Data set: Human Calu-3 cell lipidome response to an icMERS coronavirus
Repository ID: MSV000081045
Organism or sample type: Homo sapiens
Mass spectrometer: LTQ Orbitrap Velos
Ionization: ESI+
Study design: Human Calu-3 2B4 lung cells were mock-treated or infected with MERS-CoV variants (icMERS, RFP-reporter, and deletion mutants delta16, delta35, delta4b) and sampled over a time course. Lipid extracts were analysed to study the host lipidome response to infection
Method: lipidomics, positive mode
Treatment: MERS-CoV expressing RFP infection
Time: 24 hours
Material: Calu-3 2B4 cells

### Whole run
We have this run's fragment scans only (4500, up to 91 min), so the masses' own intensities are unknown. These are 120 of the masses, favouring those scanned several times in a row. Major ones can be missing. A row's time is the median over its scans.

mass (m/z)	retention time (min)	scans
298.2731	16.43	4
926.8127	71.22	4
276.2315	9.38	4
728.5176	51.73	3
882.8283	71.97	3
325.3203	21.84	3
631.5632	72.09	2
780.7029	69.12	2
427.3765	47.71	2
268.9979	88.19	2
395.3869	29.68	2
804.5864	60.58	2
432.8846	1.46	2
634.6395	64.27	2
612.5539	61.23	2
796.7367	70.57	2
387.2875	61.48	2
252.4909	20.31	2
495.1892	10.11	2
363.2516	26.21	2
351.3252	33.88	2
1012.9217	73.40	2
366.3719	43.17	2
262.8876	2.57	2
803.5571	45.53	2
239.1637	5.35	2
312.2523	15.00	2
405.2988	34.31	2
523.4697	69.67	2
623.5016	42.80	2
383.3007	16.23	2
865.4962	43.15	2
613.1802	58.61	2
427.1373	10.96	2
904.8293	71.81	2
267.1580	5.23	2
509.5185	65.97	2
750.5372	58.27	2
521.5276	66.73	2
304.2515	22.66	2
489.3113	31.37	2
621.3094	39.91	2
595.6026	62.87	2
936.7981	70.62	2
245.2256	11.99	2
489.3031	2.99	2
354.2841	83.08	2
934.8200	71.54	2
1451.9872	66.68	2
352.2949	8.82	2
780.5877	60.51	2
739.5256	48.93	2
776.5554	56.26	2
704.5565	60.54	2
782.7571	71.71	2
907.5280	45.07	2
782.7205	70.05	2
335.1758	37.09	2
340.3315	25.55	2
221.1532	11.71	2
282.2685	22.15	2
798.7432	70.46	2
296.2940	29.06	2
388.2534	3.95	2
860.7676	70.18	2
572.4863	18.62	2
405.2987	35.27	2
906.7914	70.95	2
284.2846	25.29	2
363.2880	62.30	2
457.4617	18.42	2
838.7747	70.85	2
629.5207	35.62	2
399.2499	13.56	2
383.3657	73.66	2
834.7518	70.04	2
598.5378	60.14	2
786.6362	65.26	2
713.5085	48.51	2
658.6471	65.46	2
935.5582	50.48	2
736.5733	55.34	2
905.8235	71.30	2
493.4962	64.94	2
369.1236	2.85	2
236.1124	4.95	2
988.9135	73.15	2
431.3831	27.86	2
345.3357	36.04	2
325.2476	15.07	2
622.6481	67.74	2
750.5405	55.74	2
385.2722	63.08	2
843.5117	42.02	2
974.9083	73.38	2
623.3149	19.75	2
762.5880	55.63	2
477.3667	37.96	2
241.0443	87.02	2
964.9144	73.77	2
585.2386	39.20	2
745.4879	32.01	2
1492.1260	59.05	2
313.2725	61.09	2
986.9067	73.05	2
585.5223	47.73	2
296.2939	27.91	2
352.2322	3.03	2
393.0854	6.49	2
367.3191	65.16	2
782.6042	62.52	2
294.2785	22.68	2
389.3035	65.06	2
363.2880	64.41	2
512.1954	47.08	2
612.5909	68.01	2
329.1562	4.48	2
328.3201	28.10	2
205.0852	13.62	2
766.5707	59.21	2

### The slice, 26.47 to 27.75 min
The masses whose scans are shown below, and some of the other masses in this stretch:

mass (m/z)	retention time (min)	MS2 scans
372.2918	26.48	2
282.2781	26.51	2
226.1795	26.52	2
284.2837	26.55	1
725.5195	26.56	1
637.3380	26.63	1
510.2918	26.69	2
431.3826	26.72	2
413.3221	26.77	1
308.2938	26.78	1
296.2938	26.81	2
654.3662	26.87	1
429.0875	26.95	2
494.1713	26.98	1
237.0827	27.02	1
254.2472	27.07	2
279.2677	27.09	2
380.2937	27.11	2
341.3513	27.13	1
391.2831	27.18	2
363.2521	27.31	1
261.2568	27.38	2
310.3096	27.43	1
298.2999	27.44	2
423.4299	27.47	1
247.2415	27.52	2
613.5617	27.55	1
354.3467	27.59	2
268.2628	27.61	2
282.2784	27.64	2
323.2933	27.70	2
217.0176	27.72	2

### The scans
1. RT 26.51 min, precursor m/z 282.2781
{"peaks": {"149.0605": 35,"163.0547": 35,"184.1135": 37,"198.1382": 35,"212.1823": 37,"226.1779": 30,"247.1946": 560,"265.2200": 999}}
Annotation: Tentative composition C18H36NO+. Much of the strong signal is not assigned to this ion.

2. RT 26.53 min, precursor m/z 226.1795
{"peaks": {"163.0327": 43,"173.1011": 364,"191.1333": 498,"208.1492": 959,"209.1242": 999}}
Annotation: Tentative composition C13H24NO2+. This scan alone may not settle the call. Much of the strong signal is not assigned to this ion.

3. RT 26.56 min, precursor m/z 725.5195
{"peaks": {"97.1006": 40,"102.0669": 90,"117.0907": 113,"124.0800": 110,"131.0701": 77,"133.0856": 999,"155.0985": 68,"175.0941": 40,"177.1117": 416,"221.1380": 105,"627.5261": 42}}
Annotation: Fragments with one fitting formula: 133.0856 C6H13O3+, 131.0701 C6H11O3+, 117.0907 C6H13O2+. Commonly read as 133.0856 (polyethylene glycol unit), though other structures fit. No confident formula. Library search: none.

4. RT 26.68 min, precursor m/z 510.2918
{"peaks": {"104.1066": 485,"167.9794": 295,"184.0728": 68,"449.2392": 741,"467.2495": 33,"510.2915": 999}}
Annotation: Fragments with one fitting formula: 104.1066 C5H14NO+. Commonly read as 104.1066 (choline), though other structures fit. Formula candidates: C27H41N3NaO5+ 0.12. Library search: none.

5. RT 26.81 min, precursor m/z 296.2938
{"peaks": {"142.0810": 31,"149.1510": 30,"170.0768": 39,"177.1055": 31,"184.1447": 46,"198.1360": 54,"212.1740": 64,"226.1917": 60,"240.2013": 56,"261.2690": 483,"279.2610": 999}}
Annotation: Tentative composition C19H38NO+. This scan alone may not settle the call. Much of the strong signal is not assigned to this ion.

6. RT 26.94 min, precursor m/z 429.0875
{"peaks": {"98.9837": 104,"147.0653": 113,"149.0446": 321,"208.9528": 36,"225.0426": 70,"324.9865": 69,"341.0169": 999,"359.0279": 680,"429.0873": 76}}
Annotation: Likely siloxane background ion.

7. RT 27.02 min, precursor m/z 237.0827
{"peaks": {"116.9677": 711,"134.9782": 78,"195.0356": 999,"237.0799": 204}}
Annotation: Likely inorganic or metal-containing ion.

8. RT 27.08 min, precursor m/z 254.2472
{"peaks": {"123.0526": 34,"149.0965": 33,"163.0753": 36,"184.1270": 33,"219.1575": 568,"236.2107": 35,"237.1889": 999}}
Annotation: The ion is C16H32NO+. This scan alone may not settle the call. Much of the strong signal is not assigned to this ion.

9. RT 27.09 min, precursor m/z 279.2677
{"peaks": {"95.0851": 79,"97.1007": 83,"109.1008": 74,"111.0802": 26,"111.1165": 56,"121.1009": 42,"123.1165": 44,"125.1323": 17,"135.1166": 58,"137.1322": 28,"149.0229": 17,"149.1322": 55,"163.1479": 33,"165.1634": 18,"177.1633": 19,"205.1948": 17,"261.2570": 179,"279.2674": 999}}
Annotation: A weak lead: FA 19:1, C19H36O2, [M+H-H2O]+.
Peaks:
  95.0851 C7H11+
  97.1007 C7H13+
  109.1008 C8H13+
  111.0802 C7H11O+
  111.1165 C8H15+
  121.1009 C9H13+
  123.1165 C9H15+
  125.1323 C9H17+
  135.1166 C10H15+
  137.1322 C10H17+
  149.1322 C11H17+
  163.1479 C12H19+
  165.1634 C12H21+
  177.1633 C13H21+
  205.1948 C15H25+
  261.2570 C19H33+
  279.2674 precursor

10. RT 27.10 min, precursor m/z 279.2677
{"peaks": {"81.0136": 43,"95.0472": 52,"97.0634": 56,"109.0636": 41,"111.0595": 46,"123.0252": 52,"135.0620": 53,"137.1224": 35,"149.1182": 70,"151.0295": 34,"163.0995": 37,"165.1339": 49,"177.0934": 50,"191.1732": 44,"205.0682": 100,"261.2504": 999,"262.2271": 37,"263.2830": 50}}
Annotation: The ion is C19H35O+. This scan alone may not settle the call. Much of the strong signal is not assigned to this ion.

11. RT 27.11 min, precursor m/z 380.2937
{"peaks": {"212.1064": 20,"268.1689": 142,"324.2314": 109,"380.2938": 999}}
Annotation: C26H38NO+; most likely C26H37NO as [M+H]+. No structure assigned.
Ranked candidates for C26H37NO [M+H]+:
  2-phenyl-N-(2,4,6-tritert-butylphenyl)acetamide, CC(C)(C)c1cc(C(C)(C)C)c(NC(=O)Cc2ccccc2)c(C(C)(C)C)c1 (0.22)
  Cc1ccc(C(=O)Nc2c(C(C)(C)C)cc(C(C)(C)C)cc2C(C)(C)C)cc1 (in silico) (0.04)
  other (0.74)
Peaks:
  212.1064 C14H14NO+
  268.1689 C18H22NO+
  324.2314 C22H30NO+
  380.2938 precursor

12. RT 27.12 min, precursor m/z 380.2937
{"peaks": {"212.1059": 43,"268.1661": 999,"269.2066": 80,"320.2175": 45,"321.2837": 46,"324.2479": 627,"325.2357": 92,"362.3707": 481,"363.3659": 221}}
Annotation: The ion is C26H38NO+. This scan alone may not settle the call.

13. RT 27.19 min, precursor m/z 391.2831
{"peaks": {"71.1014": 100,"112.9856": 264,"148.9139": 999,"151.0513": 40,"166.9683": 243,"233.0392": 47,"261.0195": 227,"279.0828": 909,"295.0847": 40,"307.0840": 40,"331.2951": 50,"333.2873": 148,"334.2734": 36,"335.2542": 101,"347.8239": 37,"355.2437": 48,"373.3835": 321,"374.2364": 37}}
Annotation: Tentative composition C24H39O4+. This scan alone may not settle the call. Much of the strong signal is not assigned to this ion.

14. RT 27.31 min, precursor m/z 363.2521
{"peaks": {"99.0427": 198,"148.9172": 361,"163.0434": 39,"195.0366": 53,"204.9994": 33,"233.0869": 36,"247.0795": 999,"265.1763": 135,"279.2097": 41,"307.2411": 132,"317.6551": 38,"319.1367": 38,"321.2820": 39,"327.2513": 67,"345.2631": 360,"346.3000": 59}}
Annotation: The ion is C22H35O4+. This scan alone may not settle the call. Much of the strong signal is not assigned to this ion.

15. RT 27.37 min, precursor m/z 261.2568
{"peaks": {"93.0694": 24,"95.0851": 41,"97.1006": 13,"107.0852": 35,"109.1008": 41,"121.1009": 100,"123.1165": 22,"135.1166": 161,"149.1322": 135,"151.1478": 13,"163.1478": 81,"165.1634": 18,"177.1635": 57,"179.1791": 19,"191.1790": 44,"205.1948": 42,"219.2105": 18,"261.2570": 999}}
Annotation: The ion is C19H33+. Likely class: Unsaturated hydrocarbons.
Peaks:
  93.0694 C7H9+
  95.0851 C7H11+
  97.1006 C7H13+
  107.0852 C8H11+
  109.1008 C8H13+
  121.1009 C9H13+
  123.1165 C9H15+
  135.1166 C10H15+
  149.1322 C11H17+
  151.1478 C11H19+
  163.1478 C12H19+
  165.1634 C12H21+
  177.1635 C13H21+
  179.1791 C13H23+
  191.1790 C14H23+
  205.1948 C15H25+
  219.2105 C16H27+
  261.2570 precursor

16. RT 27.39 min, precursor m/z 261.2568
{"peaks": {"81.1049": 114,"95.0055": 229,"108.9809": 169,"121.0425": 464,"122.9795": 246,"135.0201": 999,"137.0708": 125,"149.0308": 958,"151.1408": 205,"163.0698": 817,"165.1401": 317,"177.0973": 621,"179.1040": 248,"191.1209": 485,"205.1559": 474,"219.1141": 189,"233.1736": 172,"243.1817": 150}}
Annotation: The ion is C19H33+. This scan alone may not settle the call. Much of the strong signal is not assigned to this ion.

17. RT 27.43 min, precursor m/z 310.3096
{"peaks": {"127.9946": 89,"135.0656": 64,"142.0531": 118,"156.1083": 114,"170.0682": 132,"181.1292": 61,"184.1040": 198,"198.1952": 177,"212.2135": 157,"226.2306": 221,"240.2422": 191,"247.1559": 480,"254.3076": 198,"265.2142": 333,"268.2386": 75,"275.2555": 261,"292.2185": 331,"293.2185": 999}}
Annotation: Tentative composition C20H40NO+. This scan alone may not settle the call.

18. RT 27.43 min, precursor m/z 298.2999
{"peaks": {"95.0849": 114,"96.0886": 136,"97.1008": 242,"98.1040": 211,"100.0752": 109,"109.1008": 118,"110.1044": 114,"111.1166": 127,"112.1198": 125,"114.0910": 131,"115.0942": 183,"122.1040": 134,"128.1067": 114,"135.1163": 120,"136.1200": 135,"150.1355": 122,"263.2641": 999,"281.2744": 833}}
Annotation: Losses from the precursor: NH3 to 281.2744, H2O + NH3 to 263.2641. Fragments with one fitting formula: 97.1008 C7H13+, 95.0849 C7H11+. No confident formula. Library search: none.

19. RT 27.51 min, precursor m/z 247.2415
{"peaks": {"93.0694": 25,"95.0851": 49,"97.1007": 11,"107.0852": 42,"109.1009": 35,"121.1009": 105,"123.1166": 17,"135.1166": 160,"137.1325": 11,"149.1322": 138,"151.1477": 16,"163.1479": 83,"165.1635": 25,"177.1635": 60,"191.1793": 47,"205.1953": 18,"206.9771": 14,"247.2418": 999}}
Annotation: The ion is C18H31+.
Peaks:
  93.0694 C7H9+
  95.0851 C7H11+
  97.1007 C7H13+
  107.0852 C8H11+
  109.1009 C8H13+
  121.1009 C9H13+
  123.1166 C9H15+
  135.1166 C10H15+
  137.1325 C10H17+
  149.1322 C11H17+
  151.1477 C11H19+
  163.1479 C12H19+
  165.1635 C12H21+
  177.1635 C13H21+
  191.1793 C14H23+
  205.1953 C15H25+
  247.2418 precursor

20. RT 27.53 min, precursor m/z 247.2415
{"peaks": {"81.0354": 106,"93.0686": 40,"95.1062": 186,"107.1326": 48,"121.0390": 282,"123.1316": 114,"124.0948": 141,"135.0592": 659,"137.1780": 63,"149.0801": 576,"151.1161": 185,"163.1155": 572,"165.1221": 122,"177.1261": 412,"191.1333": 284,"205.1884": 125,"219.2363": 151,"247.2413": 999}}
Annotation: The ion is C18H31+. This scan alone may not settle the call. Much of the strong signal is not assigned to this ion.

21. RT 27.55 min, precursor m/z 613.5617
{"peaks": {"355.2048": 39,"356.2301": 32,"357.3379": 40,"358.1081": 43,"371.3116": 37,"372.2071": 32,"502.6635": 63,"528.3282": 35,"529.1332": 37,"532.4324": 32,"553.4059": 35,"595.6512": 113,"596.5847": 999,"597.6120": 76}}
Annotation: Tentative composition C38H74N2NaO2+. This ion alone may not settle the call. Much of the strong signal is not assigned to this ion.

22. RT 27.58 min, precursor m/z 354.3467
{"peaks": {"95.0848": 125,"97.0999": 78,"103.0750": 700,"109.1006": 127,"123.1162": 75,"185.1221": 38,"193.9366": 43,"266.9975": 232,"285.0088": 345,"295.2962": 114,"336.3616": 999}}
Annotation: Fragments with one fitting formula: 123.1162 C9H15+, 109.1006 C8H13+, 103.0750 C5H11O2+, 95.0848 C7H11+. No confident formula. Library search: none.

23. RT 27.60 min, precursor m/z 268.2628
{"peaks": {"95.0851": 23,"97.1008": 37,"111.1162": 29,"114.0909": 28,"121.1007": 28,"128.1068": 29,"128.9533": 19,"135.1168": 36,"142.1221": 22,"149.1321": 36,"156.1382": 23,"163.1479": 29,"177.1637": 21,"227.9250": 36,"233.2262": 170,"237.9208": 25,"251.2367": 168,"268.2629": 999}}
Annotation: A weak lead: FA 17:1 amide, C17H33NO, [M+H]+.
Peaks:
  95.0851 C7H11+
  97.1008 C7H13+
  111.1162 C8H15+
  114.0909 C6H12NO+
  121.1007 C9H13+
  128.1068 C7H14NO+
  135.1168 C10H15+
  142.1221 C8H16NO+
  156.1382 C9H18NO+
  233.2262 C17H29+
  251.2367 C17H31O+
  268.2629 precursor

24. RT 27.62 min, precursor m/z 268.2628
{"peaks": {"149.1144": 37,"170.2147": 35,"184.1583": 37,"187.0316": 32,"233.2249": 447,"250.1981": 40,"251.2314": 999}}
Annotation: The ion is C17H34NO+. This scan alone may not settle the call. Much of the strong signal is not assigned to this ion.

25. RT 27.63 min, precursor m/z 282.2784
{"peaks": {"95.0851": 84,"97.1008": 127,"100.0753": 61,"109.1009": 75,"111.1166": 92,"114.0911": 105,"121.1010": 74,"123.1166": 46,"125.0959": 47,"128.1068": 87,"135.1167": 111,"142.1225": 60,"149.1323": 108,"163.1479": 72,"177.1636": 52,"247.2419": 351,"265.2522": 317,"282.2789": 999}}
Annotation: C18H35NO, seen as [M+H]+: FA 18:1 amide. The chain is known only by its carbons and double bonds.
Peaks:
  95.0851 C7H11+
  97.1008 C7H13+
  100.0753 C5H10NO+
  109.1009 C8H13+
  111.1166 C8H15+
  114.0911 C6H12NO+
  121.1010 C9H13+
  123.1166 C9H15+
  125.0959 C8H13O+
  128.1068 C7H14NO+
  135.1167 C10H15+
  142.1225 C8H16NO+
  149.1323 C11H17+
  247.2419 C18H31+
  265.2522 C18H33O+
  282.2789 precursor

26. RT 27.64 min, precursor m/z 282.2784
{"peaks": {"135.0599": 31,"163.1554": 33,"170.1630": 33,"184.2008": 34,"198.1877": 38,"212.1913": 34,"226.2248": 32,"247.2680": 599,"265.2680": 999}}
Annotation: The ion is C18H36NO+. This scan alone may not settle the call. Much of the strong signal is not assigned to this ion.

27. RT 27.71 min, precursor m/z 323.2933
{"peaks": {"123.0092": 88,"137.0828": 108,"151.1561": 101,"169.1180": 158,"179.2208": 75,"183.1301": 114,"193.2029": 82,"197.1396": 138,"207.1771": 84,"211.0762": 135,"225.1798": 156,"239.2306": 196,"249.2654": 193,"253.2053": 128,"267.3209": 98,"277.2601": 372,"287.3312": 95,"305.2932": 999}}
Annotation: The ion is C21H39O2+. This scan alone may not settle the call. Much of the strong signal is not assigned to this ion.

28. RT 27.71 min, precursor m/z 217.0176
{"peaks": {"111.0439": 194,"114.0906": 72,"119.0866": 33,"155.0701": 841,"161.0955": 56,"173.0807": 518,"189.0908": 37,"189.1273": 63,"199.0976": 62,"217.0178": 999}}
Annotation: Fragments with one fitting formula: 111.0439 C6H7O2+. No confident formula. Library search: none.

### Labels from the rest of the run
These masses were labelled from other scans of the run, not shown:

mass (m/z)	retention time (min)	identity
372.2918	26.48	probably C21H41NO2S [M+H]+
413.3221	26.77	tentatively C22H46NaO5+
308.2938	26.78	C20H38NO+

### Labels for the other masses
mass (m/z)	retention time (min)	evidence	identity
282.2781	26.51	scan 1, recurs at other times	tentatively C18H36NO+ (the spectrum may be mixed) (perhaps background, or a peak's tail)
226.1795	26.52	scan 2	tentatively C13H24NO2+ (the spectrum may be mixed)
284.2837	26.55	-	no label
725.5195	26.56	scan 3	no label
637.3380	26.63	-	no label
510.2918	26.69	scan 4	no label
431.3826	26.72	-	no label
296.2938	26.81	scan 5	tentatively C19H38NO+ (the spectrum may be mixed)
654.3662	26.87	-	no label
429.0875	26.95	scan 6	probably a siloxane background ion
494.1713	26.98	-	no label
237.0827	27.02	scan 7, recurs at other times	probably an inorganic or metal-containing ion (perhaps background, or a peak's tail)
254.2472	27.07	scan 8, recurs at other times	probably C16H32NO+ (the spectrum may be mixed) (perhaps background, or a peak's tail)
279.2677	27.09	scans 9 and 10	tentatively FA 19:1, C19H36O2 [M+H-H2O]+
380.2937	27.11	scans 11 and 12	probably C26H37NO [M+H]+
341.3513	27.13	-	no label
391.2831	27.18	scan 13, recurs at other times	tentatively C24H39O4+ (the spectrum may be mixed) (perhaps background, or a peak's tail)
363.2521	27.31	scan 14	probably C22H35O4+ (the spectrum may be mixed)
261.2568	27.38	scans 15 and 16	C19H33+
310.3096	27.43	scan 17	tentatively C20H40NO+
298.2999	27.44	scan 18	no label
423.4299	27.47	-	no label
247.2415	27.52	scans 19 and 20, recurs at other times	C18H31+ (perhaps background, or a peak's tail)
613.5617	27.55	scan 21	tentatively C38H74N2NaO2+ (the spectrum may be mixed)
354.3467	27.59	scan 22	no label
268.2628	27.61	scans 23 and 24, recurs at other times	tentatively FA 17:1 amide, C17H33NO [M+H]+, usually a lab contaminant (perhaps background, or a peak's tail)
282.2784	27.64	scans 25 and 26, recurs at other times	putatively FA 18:1 amide, C18H35NO [M+H]+, usually a lab contaminant (perhaps background, or a peak's tail)
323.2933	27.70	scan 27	probably C21H39O2+ (the spectrum may be mixed)
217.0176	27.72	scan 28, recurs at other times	no label (perhaps background, or a peak's tail)